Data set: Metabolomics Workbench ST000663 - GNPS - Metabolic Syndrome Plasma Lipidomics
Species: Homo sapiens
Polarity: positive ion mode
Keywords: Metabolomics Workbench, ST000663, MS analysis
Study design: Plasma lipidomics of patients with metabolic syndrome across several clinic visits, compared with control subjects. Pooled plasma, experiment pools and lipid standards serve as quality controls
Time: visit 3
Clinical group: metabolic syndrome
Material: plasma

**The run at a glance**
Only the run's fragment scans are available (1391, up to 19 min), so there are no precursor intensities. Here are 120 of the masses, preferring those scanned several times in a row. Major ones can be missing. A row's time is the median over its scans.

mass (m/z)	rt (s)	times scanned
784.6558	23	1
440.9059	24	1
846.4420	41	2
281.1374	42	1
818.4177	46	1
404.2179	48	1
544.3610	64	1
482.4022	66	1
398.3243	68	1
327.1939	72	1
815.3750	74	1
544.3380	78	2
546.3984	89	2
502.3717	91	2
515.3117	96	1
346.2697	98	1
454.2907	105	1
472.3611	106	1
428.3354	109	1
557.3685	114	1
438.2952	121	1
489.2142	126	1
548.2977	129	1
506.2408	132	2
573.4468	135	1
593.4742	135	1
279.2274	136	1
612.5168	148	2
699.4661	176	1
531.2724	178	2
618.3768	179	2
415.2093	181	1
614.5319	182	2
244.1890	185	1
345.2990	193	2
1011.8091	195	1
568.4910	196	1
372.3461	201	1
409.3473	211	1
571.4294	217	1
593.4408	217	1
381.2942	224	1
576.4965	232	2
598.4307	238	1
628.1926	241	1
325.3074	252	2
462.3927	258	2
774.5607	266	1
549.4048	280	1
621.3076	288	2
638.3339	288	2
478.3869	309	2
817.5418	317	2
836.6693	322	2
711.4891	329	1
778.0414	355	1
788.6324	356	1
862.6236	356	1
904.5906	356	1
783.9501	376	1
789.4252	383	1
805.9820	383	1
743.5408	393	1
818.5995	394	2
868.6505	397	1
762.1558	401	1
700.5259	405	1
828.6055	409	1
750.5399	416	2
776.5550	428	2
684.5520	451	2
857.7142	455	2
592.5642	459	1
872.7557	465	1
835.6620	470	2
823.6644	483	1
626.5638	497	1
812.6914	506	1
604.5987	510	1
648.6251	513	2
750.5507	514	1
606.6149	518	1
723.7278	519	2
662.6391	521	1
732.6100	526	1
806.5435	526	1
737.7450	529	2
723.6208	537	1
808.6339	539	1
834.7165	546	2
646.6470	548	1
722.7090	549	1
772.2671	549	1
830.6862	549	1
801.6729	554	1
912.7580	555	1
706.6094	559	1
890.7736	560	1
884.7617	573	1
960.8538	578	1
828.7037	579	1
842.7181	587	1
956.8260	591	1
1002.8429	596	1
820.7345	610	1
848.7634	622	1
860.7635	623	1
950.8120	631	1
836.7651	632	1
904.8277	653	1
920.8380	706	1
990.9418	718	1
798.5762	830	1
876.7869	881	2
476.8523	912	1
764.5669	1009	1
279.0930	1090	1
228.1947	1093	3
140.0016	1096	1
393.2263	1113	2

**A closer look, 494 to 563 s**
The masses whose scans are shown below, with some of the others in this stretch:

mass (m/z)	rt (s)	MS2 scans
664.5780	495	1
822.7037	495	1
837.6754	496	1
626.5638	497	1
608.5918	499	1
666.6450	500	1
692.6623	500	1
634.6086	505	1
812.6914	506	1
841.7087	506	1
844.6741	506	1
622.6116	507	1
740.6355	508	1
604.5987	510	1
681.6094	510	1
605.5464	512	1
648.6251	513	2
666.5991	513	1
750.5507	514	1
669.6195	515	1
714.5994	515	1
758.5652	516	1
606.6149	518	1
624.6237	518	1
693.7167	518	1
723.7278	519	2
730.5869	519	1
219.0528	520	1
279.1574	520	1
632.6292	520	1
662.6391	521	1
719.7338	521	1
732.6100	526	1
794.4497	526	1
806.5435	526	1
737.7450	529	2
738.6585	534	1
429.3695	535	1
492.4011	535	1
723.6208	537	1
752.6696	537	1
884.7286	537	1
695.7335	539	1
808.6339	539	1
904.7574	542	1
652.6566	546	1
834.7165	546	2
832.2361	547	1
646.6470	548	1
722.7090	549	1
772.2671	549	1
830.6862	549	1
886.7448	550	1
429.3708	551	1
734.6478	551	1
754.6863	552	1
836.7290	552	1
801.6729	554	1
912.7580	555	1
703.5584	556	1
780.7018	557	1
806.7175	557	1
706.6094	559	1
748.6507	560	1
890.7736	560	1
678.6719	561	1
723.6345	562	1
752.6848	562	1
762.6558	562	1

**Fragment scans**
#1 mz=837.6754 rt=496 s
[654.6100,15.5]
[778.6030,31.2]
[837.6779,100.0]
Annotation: The ion is C47H95N2NaO6P+. This scan alone may not settle the call.

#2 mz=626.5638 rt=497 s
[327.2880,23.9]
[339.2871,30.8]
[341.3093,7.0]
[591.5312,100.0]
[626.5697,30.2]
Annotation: Ion C38H76NO5+, likely [M+NH4]+ of C38H72O5; structure open. Likely class: Glycerolipids.
Peak assignments: m/z 327.2880 C20H39O3+; m/z 339.2871 C21H39O3+; m/z 591.5312 C38H71O4+ (H2O + NH3 lost); m/z 626.5697 C38H76NO5+ precursor

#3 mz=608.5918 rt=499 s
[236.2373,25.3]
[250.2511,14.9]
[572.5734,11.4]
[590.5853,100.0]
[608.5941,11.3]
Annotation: Tentatively the lipid Cer 39:1;O2 (C39H77NO3, [M+H]+).
Peak assignments: m/z 236.2373 C16H30N+; m/z 572.5734 C39H74NO+ (2 H2O lost); m/z 590.5853 C39H76NO2+ (H2O lost); m/z 608.5941 C39H78NO3+ precursor

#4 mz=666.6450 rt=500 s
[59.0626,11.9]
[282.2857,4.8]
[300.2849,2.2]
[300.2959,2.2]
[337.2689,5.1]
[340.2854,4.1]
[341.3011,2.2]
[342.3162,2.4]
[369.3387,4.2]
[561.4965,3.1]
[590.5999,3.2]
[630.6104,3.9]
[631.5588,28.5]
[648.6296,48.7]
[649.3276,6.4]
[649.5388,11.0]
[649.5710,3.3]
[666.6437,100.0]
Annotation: Likely inorganic or metal-containing ion. This scan alone may not settle the call.

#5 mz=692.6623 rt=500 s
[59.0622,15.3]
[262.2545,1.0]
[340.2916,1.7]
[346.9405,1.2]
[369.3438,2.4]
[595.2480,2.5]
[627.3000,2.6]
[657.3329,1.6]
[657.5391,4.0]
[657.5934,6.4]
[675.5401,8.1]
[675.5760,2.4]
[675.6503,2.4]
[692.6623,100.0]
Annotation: Likely inorganic or metal-containing ion. This scan alone may not settle the call.

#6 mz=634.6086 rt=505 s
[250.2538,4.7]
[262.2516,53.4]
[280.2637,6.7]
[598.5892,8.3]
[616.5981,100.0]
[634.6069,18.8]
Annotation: The ion is C41H80NO3+.

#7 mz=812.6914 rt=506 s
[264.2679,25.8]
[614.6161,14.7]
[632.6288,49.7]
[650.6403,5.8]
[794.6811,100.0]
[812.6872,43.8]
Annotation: Tentative composition C48H94NO8+. Another ion of the same compound would help confirm this.

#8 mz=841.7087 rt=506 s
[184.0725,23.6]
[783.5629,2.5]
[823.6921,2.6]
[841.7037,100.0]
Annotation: [M+H]+ of SM 44:2;O2, C49H97N2O6P (rule-based lipid annotation).
Peak assignments: m/z 184.0725 C5H15NO4P+

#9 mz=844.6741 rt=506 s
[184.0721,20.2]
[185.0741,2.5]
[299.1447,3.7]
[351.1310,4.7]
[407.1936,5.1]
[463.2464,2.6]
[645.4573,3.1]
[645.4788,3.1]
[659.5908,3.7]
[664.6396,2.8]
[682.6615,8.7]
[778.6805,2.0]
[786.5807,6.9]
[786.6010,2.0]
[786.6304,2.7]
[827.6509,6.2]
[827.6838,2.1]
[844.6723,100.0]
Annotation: [M+H]+ of PC 40:1, C48H94NO8P (rule-based lipid annotation).
Peak assignments: m/z 184.0721 C5H15NO4P+; m/z 664.6396 C46H82NO+; m/z 786.6010 C44H85NO8P+ (C4H10 lost); m/z 827.6509 C48H92O8P+ (NH3 lost); m/z 844.6723 C48H95NO8P+ precursor

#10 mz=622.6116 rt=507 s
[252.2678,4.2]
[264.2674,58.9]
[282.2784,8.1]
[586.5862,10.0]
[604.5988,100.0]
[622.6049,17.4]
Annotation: Lipid: Cer 18:1;O2/22:0 (C40H79NO3, [M+H]+). Double-bond positions are not determined.
Peak assignments: m/z 252.2678 C17H34N+; m/z 264.2674 C18H34N+; m/z 282.2784 C18H36NO+; m/z 604.5988 C40H78NO2+ (H2O lost)

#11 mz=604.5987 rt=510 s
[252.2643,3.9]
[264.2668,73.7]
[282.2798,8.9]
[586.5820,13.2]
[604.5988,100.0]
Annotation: Elutes with scan 10, and the two masses fit one molecule, C40H79NO3, as [M+H]+ there and [M+H-H2O]+ here. So this ion is probably C40H78NO2+.

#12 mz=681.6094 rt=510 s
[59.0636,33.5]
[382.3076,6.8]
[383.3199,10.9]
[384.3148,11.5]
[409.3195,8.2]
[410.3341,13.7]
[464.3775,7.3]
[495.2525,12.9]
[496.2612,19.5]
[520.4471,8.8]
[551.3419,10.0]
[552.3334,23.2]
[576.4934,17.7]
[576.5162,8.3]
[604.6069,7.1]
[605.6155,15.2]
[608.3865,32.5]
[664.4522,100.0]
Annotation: The ion is C41H81N2O5+. Another ion of the same compound would help confirm this.

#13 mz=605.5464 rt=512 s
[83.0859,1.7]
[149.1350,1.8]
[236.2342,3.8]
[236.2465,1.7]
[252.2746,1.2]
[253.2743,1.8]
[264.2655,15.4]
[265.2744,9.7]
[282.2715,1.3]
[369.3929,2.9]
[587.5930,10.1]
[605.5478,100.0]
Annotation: Tentative composition C39H73O4+. Another ion of the same compound would help confirm this.

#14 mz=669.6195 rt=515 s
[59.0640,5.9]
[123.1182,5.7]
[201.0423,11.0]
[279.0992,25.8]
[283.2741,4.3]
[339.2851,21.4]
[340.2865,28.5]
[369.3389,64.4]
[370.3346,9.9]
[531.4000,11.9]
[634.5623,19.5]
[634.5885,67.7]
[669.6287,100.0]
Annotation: Tentative composition C41H82NO5+. The selected precursor is its M+1 isotope peak.

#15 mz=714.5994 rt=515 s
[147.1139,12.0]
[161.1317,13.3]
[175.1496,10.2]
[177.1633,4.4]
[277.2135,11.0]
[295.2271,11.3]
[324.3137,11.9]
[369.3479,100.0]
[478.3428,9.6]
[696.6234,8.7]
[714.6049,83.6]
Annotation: Tentative composition C45H80NO5+. Another ion of the same compound would help confirm this.

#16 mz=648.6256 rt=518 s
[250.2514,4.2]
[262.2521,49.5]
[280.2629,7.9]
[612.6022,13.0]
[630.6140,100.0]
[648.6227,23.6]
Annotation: Tentative composition C42H82NO3+. Another ion of the same compound would help confirm this.

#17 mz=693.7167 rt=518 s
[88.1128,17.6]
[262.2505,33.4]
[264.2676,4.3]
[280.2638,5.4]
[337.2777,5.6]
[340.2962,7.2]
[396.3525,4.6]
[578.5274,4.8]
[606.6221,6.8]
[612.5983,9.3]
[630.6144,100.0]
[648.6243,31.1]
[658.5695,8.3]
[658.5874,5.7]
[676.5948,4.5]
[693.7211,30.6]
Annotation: Likely inorganic or metal-containing ion. This scan alone may not settle the call.

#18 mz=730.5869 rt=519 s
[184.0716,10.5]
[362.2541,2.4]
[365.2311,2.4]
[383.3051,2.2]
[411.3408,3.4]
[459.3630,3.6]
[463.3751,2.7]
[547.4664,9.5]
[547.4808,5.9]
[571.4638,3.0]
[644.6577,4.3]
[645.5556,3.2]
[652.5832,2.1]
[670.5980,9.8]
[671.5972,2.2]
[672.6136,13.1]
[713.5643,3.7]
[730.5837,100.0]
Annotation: Mass differences fit NH3 to 713.5643.

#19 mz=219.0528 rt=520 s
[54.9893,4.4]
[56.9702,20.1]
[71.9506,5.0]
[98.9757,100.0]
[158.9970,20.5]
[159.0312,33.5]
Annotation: Likely metal adduct ion.

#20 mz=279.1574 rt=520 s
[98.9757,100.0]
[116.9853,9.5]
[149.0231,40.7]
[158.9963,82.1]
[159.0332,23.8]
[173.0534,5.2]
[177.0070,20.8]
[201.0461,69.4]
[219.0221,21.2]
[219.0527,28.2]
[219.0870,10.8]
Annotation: Likely calcium adduct ion: CaC10H27N2O4+.

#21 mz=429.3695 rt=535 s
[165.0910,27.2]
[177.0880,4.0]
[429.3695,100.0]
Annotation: The ion is C29H49O2+. This scan alone may not settle the call.
Possible structures for C29H48O2 [M+H]+ (probability): CC(=CCCC(C)CCCC1(C)CCc2c(C)c(O)c(C)c(C)c2O1)CCCC(C)C 24%; C=C(C)C(CCC(C)CCCC(C)C)CCC1(C)CCc2c(C)c(O)c(C)c(C)c2O1 3%; Cc1c(C)c2c(c(C)c1O)CCC(C)(CCCC(C)CCCC(C)CCC1CC1C)O2 3%; none of these 70%
Peak assignments: m/z 165.0910 C10H13O2+; m/z 429.3695 C29H49O2+ precursor

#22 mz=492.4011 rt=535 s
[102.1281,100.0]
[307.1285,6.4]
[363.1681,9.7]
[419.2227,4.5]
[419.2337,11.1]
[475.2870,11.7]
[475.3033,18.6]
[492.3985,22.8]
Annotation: Tentative composition C30H54NO4+. This scan alone may not settle the call.

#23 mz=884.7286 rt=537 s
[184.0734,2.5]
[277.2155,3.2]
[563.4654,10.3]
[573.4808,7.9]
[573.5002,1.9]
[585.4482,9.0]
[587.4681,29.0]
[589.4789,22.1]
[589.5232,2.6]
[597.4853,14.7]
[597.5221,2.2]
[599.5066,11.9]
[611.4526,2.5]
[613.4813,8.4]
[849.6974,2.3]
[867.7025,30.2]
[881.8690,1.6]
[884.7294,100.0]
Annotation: Ion C55H98NO7+, likely [M+NH4]+ of C55H94O7; structure open.
Peak assignments: m/z 277.2155 C18H29O2+; m/z 563.4654 C35H63O5+; m/z 585.4482 C37H61O5+; m/z 587.4681 C37H63O5+; m/z 589.4789 C37H65O5+; m/z 597.4853 C39H65O4+; m/z 597.5221 C40H69O3+; m/z 613.4813 C39H65O5+; m/z 849.6974 C55H93O6+ (H2O + NH3 lost); m/z 867.7025 C55H95O7+ (NH3 lost); m/z 884.7294 C55H98NO7+ precursor

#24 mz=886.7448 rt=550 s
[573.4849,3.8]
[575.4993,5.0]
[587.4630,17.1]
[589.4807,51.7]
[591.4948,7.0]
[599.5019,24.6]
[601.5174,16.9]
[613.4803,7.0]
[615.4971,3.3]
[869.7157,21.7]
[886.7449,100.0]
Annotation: Tentative composition C55H100NO7+.
Peak assignments: m/z 573.4849 C37H65O4+; m/z 587.4630 C37H63O5+; m/z 589.4807 C37H65O5+; m/z 591.4948 C37H67O5+; m/z 599.5019 C39H67O4+; m/z 601.5174 C39H69O4+; m/z 613.4803 C39H65O5+; m/z 615.4971 C39H67O5+; m/z 886.7449 C55H100NO7+ precursor

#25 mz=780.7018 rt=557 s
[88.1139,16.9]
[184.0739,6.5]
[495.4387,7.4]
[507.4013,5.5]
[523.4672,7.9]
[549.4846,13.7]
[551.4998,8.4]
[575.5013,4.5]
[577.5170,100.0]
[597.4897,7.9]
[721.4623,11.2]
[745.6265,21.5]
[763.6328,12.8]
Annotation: Tentative composition C48H94NO6+.
Peak assignments: m/z 495.4387 C31H59O4+; m/z 549.4846 C35H65O4+; m/z 551.4998 C35H67O4+; m/z 577.5170 C37H69O4+

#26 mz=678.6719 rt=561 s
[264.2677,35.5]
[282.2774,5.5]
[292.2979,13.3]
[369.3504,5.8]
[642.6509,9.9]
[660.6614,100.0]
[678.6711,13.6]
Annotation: Lipid: Cer 44:1;O2 (C44H87NO3, [M+H]+).
Peak assignments: m/z 264.2677 C18H34N+; m/z 282.2774 C18H36NO+; m/z 369.3504 C27H45+; m/z 642.6509 C44H84NO+ (2 H2O lost); m/z 660.6614 C44H86NO2+ (H2O lost); m/z 678.6711 C44H88NO3+ precursor

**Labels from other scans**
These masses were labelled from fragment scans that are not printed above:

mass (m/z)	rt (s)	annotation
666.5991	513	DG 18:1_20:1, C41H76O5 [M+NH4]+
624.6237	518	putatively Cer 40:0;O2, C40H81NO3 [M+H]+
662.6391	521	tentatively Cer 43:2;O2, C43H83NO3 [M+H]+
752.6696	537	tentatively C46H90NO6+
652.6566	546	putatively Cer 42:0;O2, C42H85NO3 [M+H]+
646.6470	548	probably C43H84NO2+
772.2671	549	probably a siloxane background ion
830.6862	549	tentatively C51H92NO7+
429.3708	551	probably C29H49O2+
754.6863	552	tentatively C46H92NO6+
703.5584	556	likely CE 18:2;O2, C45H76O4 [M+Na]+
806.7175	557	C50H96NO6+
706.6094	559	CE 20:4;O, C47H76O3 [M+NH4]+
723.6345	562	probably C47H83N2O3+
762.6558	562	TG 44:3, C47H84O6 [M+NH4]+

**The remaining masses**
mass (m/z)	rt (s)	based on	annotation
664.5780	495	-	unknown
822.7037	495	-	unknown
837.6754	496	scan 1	probably C47H95N2NaO6P+
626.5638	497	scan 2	probably C38H72O5 [M+NH4]+
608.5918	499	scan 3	tentatively Cer 39:1;O2, C39H77NO3 [M+H]+
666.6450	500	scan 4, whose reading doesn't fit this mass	unknown
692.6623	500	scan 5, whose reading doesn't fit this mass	unknown
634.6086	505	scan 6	probably C41H80NO3+
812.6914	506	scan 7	tentatively C48H94NO8+
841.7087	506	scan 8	SM 44:2;O2, C49H97N2O6P [M+H]+
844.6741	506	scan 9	PC 40:1, C48H94NO8P [M+H]+
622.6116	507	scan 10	Cer 18:1;O2/22:0, C40H79NO3 [M+H]+
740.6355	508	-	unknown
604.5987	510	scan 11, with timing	probably [M+H-H2O]+ of the molecule that gives 622.6116 (Cer 18:1;O2/22:0)
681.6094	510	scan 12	probably C41H81N2O5+
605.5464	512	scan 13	tentatively C39H73O4+
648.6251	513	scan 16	tentatively C42H82NO3+
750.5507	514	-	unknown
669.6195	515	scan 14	perhaps an isotope peak of C41H82NO5+
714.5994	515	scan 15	tentatively C45H80NO5+
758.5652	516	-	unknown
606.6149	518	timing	probably [M+H-H2O]+ of the molecule that gives 624.6237 (putatively Cer 40:0;O2)
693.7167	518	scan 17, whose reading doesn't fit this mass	unknown
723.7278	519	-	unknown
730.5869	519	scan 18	unknown
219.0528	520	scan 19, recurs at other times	probably a metal adduct ion (perhaps background, or a peak's tail)
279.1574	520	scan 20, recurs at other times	probably a calcium adduct ion (perhaps background, or a peak's tail)
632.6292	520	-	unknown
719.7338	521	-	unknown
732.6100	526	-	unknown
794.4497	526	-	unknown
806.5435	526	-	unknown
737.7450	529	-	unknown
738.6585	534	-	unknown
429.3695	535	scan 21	probably C29H49O2+
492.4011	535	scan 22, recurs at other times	tentatively C30H54NO4+ (perhaps background, or a peak's tail)
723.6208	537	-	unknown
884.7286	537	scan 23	probably C55H94O7 [M+NH4]+
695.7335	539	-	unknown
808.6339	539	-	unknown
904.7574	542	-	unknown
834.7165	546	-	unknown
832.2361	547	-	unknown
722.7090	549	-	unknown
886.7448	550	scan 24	tentatively C55H100NO7+
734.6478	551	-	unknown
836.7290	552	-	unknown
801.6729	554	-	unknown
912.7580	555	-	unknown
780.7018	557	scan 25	tentatively C48H94NO6+
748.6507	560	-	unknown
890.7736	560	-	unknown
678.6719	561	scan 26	Cer 44:1;O2, C44H87NO3 [M+H]+
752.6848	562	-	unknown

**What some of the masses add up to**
- At 507 s, 2 masses probably come from one molecule, Cer 18:1;O2/22:0 (C40H79NO3): 622.6116 [M+H]+ and 604.5987 [M+H-H2O]+.
- At 518 s, 2 masses probably come from one molecule, putatively Cer 40:0;O2 (C40H81NO3): 624.6237 [M+H]+ and 606.6149 [M+H-H2O]+.